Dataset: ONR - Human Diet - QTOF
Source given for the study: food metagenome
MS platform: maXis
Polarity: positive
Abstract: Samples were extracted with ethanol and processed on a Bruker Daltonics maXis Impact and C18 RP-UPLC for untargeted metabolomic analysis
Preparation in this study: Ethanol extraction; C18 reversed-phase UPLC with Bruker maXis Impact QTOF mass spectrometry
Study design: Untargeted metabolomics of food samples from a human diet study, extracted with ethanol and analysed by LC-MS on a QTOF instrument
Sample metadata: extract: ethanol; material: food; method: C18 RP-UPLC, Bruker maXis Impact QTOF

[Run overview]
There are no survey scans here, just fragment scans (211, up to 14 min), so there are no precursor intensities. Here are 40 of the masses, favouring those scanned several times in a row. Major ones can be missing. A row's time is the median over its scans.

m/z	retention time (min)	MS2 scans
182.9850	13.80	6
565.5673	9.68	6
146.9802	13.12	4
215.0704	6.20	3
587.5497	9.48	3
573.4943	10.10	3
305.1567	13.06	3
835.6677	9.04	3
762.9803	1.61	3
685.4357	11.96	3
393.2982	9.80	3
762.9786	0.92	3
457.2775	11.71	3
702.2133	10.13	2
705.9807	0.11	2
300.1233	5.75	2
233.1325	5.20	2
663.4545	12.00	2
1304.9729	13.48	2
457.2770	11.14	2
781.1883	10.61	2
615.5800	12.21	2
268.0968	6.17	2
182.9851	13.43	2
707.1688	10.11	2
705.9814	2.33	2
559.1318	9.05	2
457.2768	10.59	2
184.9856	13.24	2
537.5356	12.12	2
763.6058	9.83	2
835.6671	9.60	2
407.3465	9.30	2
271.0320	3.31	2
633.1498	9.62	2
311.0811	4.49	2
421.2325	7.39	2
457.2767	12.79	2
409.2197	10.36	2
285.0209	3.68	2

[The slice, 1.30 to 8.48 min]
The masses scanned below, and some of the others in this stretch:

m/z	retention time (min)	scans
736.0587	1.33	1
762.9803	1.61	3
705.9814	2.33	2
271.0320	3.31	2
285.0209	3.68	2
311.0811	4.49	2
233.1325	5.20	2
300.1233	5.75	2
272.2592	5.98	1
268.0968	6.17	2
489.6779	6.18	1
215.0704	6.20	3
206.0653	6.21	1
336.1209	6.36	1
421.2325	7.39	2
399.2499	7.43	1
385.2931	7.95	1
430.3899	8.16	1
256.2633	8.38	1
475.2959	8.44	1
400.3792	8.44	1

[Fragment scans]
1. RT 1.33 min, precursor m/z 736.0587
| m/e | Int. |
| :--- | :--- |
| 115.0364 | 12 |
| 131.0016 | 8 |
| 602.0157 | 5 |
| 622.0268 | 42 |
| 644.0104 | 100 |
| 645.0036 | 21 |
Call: Candidate ion formulas, none certain: C20H28NNaO25P+, score 0.32. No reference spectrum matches.

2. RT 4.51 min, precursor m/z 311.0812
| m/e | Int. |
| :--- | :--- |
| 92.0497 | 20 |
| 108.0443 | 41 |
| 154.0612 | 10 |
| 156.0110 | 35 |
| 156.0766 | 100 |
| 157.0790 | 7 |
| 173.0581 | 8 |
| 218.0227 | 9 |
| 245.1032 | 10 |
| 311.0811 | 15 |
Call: [M+H]+ of C12H14N4O4S, probably Sulfadimethoxine, COc1cc(NS(=O)(=O)c2ccc(N)cc2)nc(OC)n1. (p = 0.79).
Assigned peaks: m/z 92.0497 C6H6N+ from *c1ccc(N)cc1 | m/z 108.0443 C6H6NO+ | m/z 154.0612 C6H8N3O2+ from *Nc1cc(OC)nc(OC)n1 | m/z 156.0110 C6H6NO2S+ from *S(=O)(=O)c1ccc(N)cc1 | m/z 156.0766 C6H10N3O2+ from *Nc1cc(OC)nc(OC)n1 | m/z 218.0227 C6H8N3O4S+ from *S(=O)(=O)Nc1cc(OC)nc(OC)n1 | m/z 245.1032 C12H13N4O2+ (H2O2S lost) | m/z 311.0811 C12H15N4O4S+ (precursor)
Candidates for C12H14N4O4S [M+H]+, with the chance of each: Sulfadimethoxine, COc1cc(NS(=O)(=O)c2ccc(N)cc2)nc(OC)n1 (79%) | sulphamoprine, COc1cc(OC)nc(NS(=O)(=O)c2ccc(N)cc2)n1 (9%) | Sulfadoxine, COc1ncnc(NS(=O)(=O)c2ccc(N)cc2)c1OC (5%) | none of these (7%)

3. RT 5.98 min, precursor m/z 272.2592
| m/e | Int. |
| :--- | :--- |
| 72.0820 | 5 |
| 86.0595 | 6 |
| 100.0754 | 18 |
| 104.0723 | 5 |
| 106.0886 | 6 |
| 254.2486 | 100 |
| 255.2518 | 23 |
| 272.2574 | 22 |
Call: C16H34NO2+; most likely C16H33NO2 as [M+H]+. No structure assigned. (p = 0.81).
Assigned peaks: m/z 86.0595 C4H8NO+ (C12H26O lost) | m/z 100.0754 C5H10NO+ (C11H24O lost) | m/z 254.2486 C16H32NO+ (H2O lost) | m/z 272.2574 C16H34NO2+ (precursor)
Candidates for C16H33NO2 [M+H]+, with the chance of each: CCCCCCCCCCCCN1CCOC(O)C1 (in silico) (11%) | none of these (89%)

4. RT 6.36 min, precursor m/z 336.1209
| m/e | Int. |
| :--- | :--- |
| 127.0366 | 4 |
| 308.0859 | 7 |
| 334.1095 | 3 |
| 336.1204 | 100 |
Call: Ion formula C18H19NNaO4+; adduct and structure open. Another ion of the same compound would help confirm this.

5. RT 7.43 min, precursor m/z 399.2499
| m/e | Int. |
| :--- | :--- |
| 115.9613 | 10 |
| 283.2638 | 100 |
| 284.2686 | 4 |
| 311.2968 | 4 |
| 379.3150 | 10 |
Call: Ion formula probably C18H40O7P+. This scan alone may not settle the call. Much of the strong signal is not assigned to this ion.

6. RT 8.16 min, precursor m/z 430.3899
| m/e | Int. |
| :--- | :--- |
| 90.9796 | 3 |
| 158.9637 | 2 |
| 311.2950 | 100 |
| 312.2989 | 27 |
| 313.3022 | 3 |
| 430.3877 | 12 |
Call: Tentatively bis(2-hydroxyethyl)-methyl-(2-octadecanoyloxyethyl)azanium, CCCCCCCCCCCCCCCCCC(=O)OCC[N+](C)(CCO)CCO or a related isomer (C25H52NO4, [M]+). (p = 0.62).
Assigned peaks: m/z 311.2950 C20H39O2+ (C5H13NO2 lost) | m/z 430.3877 C25H52NO4+ (precursor)

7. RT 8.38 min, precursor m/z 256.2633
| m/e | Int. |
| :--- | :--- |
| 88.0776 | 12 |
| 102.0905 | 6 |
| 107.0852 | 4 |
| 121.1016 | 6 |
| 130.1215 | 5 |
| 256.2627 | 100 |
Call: C16H34NO+; most likely C16H33NO as [M+H]+. No structure assigned.

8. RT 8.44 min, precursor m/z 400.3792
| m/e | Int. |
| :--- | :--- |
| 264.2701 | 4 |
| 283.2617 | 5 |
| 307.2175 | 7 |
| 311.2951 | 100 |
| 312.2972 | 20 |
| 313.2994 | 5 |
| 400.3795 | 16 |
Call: Ion formula C24H50NO3+; adduct and structure open. This scan alone may not settle the call. (p = 0.96).
Assigned peaks: m/z 311.2951 C20H39O2+ (C4H11NO lost) | m/z 400.3795 C24H50NO3+ (precursor)

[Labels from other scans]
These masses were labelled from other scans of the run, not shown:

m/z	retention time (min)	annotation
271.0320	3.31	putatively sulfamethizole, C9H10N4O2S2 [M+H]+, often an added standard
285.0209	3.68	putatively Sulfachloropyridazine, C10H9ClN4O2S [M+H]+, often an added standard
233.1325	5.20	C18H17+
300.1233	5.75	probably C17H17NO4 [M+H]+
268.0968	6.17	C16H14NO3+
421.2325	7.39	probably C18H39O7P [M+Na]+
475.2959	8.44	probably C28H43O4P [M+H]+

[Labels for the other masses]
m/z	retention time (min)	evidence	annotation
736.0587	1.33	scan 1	no label
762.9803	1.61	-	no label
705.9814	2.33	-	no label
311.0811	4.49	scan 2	likely Sulfadimethoxine, C12H14N4O4S [M+H]+, often an added standard
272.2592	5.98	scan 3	probably C16H33NO2 [M+H]+
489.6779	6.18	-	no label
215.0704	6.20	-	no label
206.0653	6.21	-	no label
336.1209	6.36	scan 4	probably C18H19NNaO4+
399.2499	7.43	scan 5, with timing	probably [M+H]+ of the molecule that gives 421.2325 (C18H39O7P)
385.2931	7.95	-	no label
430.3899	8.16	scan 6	tentatively bis(2-hydroxyethyl)-methyl-(2-octadecanoyloxyethyl)azanium or an isomer, C25H52NO4 [M]+, usually a lab contaminant
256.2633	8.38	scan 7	probably C16H33NO [M+H]+
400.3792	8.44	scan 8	probably C24H50NO3+

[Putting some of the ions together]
- At 7.39 min, 2 masses probably come from one molecule, C18H39O7P: 421.2325 [M+Na]+ and 399.2499 [M+H]+.